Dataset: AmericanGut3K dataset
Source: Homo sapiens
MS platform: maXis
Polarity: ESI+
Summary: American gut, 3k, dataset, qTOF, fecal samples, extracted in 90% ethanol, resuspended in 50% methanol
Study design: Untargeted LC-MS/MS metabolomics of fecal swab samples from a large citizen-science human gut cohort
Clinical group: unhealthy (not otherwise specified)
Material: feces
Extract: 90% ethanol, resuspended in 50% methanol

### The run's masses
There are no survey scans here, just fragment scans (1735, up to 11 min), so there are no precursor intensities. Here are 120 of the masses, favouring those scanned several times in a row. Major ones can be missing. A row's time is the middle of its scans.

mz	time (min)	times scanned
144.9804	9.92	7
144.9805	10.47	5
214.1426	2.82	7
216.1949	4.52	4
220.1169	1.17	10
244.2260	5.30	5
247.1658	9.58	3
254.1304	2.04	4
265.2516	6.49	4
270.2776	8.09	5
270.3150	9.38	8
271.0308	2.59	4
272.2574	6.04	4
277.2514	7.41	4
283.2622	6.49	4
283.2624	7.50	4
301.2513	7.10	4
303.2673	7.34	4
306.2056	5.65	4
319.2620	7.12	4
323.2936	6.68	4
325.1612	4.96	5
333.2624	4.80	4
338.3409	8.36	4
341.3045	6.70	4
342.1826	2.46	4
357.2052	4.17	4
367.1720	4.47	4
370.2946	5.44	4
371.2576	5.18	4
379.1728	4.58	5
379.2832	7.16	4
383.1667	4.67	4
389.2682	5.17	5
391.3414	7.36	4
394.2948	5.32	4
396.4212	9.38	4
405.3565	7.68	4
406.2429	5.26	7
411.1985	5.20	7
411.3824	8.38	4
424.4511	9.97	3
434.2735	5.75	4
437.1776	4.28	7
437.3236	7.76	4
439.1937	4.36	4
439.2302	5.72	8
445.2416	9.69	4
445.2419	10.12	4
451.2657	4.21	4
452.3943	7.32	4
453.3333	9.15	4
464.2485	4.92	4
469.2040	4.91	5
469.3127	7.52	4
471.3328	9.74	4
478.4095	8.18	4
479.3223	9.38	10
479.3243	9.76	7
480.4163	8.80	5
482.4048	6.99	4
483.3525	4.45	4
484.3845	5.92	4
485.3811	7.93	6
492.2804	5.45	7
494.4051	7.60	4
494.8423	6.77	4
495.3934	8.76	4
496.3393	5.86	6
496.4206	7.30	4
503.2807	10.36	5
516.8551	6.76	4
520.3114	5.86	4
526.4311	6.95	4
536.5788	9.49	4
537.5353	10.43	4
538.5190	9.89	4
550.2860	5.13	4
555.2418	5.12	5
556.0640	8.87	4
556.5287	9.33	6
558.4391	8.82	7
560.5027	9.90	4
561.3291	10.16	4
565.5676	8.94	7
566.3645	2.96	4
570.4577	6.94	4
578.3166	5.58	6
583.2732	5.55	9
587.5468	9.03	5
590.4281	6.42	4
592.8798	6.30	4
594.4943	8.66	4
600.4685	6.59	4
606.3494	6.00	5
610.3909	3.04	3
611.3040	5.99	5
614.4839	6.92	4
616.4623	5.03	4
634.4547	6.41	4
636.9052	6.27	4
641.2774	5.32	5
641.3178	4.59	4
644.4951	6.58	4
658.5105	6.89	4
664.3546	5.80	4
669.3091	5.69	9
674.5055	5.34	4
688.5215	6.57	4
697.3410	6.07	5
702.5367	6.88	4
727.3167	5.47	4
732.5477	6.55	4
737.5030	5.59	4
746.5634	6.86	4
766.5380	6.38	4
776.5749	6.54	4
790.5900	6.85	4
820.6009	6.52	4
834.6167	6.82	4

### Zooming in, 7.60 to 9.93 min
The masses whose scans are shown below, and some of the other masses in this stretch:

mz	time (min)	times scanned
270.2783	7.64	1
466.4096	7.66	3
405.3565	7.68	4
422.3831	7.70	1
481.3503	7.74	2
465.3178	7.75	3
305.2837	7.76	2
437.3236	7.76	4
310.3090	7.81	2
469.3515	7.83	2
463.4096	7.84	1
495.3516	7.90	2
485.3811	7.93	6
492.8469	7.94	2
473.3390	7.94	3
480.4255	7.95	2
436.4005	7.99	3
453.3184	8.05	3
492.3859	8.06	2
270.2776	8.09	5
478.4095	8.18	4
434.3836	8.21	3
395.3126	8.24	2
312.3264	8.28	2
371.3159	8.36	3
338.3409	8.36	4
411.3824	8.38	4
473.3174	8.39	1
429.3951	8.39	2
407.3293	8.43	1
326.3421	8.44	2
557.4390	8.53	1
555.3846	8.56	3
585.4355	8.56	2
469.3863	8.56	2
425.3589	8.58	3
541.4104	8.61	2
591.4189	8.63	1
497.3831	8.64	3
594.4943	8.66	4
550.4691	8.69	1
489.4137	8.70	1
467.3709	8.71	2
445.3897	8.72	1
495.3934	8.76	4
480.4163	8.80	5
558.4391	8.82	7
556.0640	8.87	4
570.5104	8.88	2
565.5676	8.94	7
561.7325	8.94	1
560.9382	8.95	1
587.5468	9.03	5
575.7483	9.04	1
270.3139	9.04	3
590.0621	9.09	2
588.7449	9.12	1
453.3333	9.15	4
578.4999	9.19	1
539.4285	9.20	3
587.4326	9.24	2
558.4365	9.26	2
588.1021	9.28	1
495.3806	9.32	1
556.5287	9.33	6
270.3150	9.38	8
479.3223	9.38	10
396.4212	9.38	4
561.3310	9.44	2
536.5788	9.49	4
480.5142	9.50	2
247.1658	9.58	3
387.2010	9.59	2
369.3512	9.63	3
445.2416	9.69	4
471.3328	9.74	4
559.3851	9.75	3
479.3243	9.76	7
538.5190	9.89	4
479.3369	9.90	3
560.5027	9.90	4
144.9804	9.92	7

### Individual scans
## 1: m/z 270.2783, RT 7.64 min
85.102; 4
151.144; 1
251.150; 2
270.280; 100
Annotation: Ion formula C17H36NO+; adduct and structure open.
Peaks:
  85.102 C6H13+
  270.280 C17H36NO+ precursor

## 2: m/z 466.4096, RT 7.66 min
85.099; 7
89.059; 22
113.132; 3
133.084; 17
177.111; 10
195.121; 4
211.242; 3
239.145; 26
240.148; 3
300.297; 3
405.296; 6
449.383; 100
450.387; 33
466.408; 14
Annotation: Tentative composition C25H56NO6+. This ion alone may not settle the call.
Peaks:
  195.121 C8H19O5+
  449.383 C25H53O6+ (NH3 lost)
  466.408 C25H56NO6+ precursor

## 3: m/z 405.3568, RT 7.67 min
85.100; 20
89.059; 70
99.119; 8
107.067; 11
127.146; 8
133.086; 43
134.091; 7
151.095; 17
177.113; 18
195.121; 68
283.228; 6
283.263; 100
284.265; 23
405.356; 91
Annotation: C23H49O5+; most likely C23H48O5 as [M+H]+. No structure assigned. This scan alone may not settle the call.
Candidates for C23H48O5 [M+H]+, with the chance of each:
  2-[2-[2-(2-pentadecoxyethoxy)ethoxy]ethoxy]ethanol, CCCCCCCCCCCCCCCOCCOCCOCCOCCO 0.37
  CC(C)CCCC(C)CCCC(C)CCOCCOCCOCCOCCO 0.03
  other 0.60
Peaks:
  85.100 C6H13+
  195.121 C8H19O5+
  405.356 C23H49O5+ precursor

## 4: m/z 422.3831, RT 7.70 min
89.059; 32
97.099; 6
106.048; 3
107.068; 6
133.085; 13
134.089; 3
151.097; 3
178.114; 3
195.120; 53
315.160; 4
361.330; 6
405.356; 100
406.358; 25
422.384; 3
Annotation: Elutes with scan 3, and the two masses fit one molecule, C23H48O5, as [M+H]+ there and [M+NH4]+ here. That would make the ion C23H52NO5+.
Peaks:
  361.330 C21H45O4+ (C2H7NO lost)
  405.356 C23H49O5+ (NH3 lost)
  422.384 C23H52NO5+ precursor

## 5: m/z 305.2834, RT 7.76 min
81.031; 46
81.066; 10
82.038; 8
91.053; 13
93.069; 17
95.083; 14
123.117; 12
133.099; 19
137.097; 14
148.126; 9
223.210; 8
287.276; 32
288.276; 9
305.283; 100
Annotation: Tentative composition C21H37O+. This scan alone may not settle the call.

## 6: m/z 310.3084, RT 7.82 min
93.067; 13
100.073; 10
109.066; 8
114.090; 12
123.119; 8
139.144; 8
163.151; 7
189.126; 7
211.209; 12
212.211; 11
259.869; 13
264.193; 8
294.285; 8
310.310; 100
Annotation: Tentative composition C20H40NO+. This scan alone may not settle the call.

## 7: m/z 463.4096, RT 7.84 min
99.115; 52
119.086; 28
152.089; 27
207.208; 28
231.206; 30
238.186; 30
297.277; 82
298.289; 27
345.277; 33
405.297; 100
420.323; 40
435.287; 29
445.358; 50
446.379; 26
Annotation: Small ions: 119.086 C9H11+.

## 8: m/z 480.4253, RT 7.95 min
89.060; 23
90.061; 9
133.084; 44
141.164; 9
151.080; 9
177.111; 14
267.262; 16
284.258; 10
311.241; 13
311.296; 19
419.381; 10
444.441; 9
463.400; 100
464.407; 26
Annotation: C26H58NO6+; most likely C26H54O6 as [M+NH4]+. No structure assigned.

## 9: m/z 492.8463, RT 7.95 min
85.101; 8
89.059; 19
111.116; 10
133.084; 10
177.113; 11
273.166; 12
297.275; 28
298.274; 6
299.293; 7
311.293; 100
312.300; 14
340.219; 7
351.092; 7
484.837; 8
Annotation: Small ions: 111.116 C8H15+, 89.059 C4H9O2+, 85.101 C6H13+. Possible markers: 89.059 (polyethylene glycol unit).

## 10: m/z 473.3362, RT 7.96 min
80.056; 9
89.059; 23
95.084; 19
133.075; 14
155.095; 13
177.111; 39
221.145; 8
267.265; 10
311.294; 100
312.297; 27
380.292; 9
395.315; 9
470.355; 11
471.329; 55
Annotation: Tentative composition C28H45N2O4+. This scan alone may not settle the call.
Peaks:
  133.075 C8H9N2+
  311.294 C20H39O2+
  395.315 C24H43O4+ (C4H2N2 lost)

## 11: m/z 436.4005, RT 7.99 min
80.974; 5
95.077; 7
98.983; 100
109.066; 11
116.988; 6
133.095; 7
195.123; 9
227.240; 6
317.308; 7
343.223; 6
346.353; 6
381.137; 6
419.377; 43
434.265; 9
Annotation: Tentative composition C24H54NO5+. This scan alone may not settle the call. Much of the strong signal is not assigned to this ion.

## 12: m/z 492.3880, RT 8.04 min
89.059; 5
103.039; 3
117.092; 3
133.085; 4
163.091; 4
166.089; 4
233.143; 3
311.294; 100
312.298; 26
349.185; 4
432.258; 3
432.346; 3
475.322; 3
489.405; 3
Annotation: [M+NH4]+ of C26H50O7; probably 2-[2-[2-(2-octadecanoyloxyethoxy)ethoxy]ethoxy]acetic acid, CCCCCCCCCCCCCCCCCC(=O)OCCOCCOCCOCC(=O)O or a near isomer.
Peaks:
  311.294 C20H39O2+

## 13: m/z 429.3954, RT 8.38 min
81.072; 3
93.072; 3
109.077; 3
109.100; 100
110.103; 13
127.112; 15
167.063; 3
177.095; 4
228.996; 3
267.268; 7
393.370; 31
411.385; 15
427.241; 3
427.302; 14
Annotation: C26H53O4+; most likely C26H52O4 as [M+H]+. No structure assigned. Likely class: Fatty Acyls.
Peaks:
  109.100 C8H13+
  127.112 C8H15O+
  267.268 C18H35O+
  393.370 C26H49O2+ (2 H2O lost)
  411.385 C26H51O3+ (H2O lost)

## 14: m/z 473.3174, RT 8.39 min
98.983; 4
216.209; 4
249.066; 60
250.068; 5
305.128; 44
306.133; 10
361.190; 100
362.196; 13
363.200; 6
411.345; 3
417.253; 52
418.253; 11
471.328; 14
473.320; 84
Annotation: C29H46O3P+; most likely C29H45O3P as [M+H]+. No structure assigned. Likely class: Benzene and substituted derivatives.
Candidates for C29H45O3P [M+H]+, with the chance of each:
  CC(C)(C)c1ccc(OP(C)(=O)Oc2ccc(C(C)(C)C)cc2C(C)(C)C)c(C(C)(C)C)c1 0.25
  bis(2,4-ditert-butylphenyl) methyl phosphite, COP(Oc1ccc(C(C)(C)C)cc1C(C)(C)C)Oc1ccc(C(C)(C)C)cc1C(C)(C)C 0.14
  Cc1cc(C(C)(C)C)c(OP(O)Oc2ccc(C(C)(C)C)cc2C(C)(C)C)c(C(C)(C)C)c1 0.11
  other 0.50
Peaks:
  249.066 C13H14O3P+
  305.128 C17H22O3P+
  361.190 C21H30O3P+
  417.253 C25H38O3P+ (C4H8 lost)
  473.320 C29H46O3P+ precursor

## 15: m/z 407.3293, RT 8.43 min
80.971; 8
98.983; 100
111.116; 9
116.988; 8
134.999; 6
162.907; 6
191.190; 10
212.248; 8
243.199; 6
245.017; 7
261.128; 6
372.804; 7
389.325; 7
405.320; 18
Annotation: Tentative composition C22H48O4P+. This scan alone may not settle the call.
Peaks:
  98.983 H4O4P+
  111.116 C8H15+

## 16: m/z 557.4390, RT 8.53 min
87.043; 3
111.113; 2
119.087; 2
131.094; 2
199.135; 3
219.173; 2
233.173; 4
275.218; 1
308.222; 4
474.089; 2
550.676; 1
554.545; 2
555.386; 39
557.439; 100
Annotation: Tentative composition C30H62NaO7+. This ion alone may not settle the call.

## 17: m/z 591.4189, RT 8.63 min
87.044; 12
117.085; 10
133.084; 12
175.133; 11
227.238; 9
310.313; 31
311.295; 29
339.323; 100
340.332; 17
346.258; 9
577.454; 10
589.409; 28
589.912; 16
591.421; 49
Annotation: Small ions: 87.044 C4H7O2+.

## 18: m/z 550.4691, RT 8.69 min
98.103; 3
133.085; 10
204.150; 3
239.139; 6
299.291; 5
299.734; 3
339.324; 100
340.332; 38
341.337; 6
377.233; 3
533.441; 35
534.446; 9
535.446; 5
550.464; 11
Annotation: C30H64NO7+; most likely C30H60O7 as [M+NH4]+. No structure assigned. Much of the strong signal is not assigned to this ion.

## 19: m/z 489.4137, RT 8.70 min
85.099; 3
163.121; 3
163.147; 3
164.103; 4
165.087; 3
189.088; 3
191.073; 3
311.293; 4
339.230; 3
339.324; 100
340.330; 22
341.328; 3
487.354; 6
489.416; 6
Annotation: C28H57O6+; most likely C28H56O6 as [M+H]+. No structure assigned. Likely class: Fatty Acyls.
Candidates for C28H56O6 [M+H]+, with the chance of each:
  CCCCCCCCCCCCCCCCCCCC(=O)OCCOCCOCCOCCO (in silico) 0.14
  CCCCCCCCC=CCCCCCCCCOCCOCCOCCOCCOCCO 0.03
  other 0.83
Peaks:
  311.293 C20H39O2+
  339.324 C22H43O2+
  489.416 C28H57O6+ precursor

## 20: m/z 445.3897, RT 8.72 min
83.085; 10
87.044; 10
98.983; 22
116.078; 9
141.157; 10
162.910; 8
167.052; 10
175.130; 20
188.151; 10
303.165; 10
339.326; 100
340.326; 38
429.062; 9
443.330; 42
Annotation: Tentative composition C26H53O5+. This scan alone may not settle the call.

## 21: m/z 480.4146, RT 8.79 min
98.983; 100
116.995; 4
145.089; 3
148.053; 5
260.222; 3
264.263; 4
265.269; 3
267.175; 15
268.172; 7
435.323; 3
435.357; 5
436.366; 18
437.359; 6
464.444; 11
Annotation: C26H59NO4P+; most likely C26H55O4P as [M+NH4]+. No structure assigned. Likely class: Organic phosphoric acids and derivatives.
Peaks:
  98.983 H4O4P+
  435.357 C24H52O4P+ (C2H7N lost)

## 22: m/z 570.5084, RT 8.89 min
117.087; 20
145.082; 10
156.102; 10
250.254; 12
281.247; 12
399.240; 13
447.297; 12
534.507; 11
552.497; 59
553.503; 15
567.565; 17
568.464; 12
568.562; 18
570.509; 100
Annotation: Ion formula C34H68NO5+; adduct and structure open.

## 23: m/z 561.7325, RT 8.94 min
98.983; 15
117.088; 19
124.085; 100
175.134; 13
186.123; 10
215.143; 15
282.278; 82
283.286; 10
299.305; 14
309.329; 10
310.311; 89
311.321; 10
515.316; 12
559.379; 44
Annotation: No confident match or formula.

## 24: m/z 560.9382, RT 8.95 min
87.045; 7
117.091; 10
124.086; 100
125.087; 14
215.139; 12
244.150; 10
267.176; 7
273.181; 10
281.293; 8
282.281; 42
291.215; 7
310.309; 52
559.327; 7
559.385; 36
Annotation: Small ions: 124.086 C6H10N3+, 117.091 C6H13O2+, 87.045 C4H7O2+.

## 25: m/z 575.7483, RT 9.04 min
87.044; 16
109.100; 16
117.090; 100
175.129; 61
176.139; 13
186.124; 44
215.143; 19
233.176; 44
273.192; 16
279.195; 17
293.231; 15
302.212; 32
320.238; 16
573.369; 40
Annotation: Small ions: 109.100 C8H13+, 87.044 C4H7O2+.

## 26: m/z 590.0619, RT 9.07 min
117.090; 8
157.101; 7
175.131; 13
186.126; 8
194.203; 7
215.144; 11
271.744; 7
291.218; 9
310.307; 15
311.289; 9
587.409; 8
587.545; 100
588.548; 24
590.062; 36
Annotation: Likely inorganic or metal-containing ion. This scan alone may not settle the call.

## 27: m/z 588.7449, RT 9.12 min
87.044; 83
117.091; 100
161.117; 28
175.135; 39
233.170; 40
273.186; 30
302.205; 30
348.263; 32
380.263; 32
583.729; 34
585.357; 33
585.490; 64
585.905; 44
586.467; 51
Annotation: Small ions: 117.091 C6H13O2+, 87.044 C4H7O2+.

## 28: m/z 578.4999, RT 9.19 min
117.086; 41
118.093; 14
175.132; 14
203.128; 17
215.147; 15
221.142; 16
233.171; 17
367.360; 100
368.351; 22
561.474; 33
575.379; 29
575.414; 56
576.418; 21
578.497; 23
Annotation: Losses from the precursor: NH3 to 561.474.

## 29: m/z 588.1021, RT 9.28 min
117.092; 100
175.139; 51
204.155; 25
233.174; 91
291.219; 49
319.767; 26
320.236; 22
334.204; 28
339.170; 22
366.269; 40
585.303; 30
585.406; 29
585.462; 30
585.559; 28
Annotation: Small ions: 117.092 C6H13O2+.

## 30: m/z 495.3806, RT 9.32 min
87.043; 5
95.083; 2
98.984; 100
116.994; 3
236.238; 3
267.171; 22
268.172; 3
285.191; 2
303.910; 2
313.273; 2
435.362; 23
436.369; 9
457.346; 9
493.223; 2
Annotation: Candidate ion formulas, none certain: C26H56O6P+, score 0.57; C31H52NaO3+, score 0.20. If right, neutral C26H55O6P, [M+H]+. Assuming C26H56O6P+: peaks explained: 267.171 C12H28O4P+, 98.984 H4O4P+, 87.043 C4H7O2+.

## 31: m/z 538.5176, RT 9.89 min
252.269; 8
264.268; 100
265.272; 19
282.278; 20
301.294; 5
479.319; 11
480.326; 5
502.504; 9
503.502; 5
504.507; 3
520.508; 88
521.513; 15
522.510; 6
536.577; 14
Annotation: [M+H]+ of Cer 18:1;O2/16:0, C34H67NO3 (rule-based lipid annotation).
Peaks:
  252.269 C17H34N+
  264.268 C18H34N+
  282.278 C18H36NO+
  520.508 C34H66NO2+ (H2O lost)

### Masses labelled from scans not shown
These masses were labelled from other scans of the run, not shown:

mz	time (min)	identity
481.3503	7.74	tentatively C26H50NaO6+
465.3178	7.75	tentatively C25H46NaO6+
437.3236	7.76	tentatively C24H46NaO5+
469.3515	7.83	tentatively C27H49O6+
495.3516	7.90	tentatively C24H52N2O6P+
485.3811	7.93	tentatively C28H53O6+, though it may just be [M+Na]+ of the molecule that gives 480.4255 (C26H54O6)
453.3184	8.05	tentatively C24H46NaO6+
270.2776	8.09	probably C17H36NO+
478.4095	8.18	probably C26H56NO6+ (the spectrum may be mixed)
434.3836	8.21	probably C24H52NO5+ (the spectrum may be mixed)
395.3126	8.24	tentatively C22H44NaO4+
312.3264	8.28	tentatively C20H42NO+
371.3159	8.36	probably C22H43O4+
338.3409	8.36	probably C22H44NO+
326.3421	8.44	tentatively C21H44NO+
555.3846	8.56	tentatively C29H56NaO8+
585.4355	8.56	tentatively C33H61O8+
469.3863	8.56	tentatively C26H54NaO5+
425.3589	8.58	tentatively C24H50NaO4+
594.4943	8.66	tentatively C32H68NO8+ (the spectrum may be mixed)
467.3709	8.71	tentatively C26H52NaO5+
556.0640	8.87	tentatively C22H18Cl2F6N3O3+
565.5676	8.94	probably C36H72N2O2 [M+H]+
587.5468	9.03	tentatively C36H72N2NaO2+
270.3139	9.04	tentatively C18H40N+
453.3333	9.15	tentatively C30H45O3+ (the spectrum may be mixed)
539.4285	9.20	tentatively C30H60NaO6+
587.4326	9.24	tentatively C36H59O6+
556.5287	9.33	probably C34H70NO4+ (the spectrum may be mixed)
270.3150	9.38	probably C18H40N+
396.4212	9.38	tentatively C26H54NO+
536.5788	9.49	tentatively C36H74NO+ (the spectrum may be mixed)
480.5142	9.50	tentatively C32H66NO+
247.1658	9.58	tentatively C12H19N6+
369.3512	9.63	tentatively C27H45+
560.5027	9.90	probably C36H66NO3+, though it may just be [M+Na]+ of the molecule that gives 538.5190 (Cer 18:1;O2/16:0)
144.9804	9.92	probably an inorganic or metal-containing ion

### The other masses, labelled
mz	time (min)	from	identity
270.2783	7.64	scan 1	C17H36NO+
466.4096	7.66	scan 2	tentatively C25H56NO6+
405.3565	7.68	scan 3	probably C23H48O5 [M+H]+
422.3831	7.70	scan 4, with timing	probably [M+NH4]+ of the molecule that gives 405.3565 (C23H48O5)
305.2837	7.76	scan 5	tentatively C21H37O+
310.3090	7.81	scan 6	tentatively C20H40NO+
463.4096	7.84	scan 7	unknown
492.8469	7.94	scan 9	unknown
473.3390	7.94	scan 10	tentatively C28H45N2O4+
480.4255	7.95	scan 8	probably C26H54O6 [M+NH4]+
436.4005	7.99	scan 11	tentatively C24H54NO5+ (the spectrum may be mixed)
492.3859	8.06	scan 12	likely 2-[2-[2-(2-octadecanoyloxyethoxy)ethoxy]ethoxy]acetic acid or an isomer, C26H50O7 [M+NH4]+, usually a lab contaminant
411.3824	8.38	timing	probably [M+H-H2O]+ of the molecule that gives 429.3951 (C26H52O4)
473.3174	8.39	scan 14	probably C29H45O3P [M+H]+
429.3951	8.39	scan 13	probably C26H52O4 [M+H]+
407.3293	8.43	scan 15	tentatively C22H48O4P+
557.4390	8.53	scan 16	tentatively C30H62NaO7+
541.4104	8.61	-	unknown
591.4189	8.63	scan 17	unknown
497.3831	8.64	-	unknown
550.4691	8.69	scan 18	probably C30H60O7 [M+NH4]+ (the spectrum may be mixed)
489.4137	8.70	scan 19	probably C28H56O6 [M+H]+
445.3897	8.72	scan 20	tentatively C26H53O5+
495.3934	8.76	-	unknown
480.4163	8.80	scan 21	probably C26H55O4P [M+NH4]+
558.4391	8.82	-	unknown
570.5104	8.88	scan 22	probably C34H68NO5+
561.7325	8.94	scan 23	unknown
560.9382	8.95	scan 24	unknown
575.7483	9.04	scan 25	unknown
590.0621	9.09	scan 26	probably an inorganic or metal-containing ion
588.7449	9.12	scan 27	unknown
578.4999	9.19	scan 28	unknown
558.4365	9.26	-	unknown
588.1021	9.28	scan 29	unknown
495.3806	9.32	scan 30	unknown
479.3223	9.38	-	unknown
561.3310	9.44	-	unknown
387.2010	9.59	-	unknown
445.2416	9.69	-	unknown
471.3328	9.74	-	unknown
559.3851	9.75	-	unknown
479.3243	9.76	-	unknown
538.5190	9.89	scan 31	Cer 18:1;O2/16:0, C34H67NO3 [M+H]+
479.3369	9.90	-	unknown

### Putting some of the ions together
- At 7.68 min, 2 masses probably come from one molecule, C23H48O5: 405.3565 [M+H]+ and 422.3831 [M+NH4]+.
- At 8.39 min, 2 masses probably come from one molecule, C26H52O4: 429.3951 [M+H]+ and 411.3824 [M+H-H2O]+.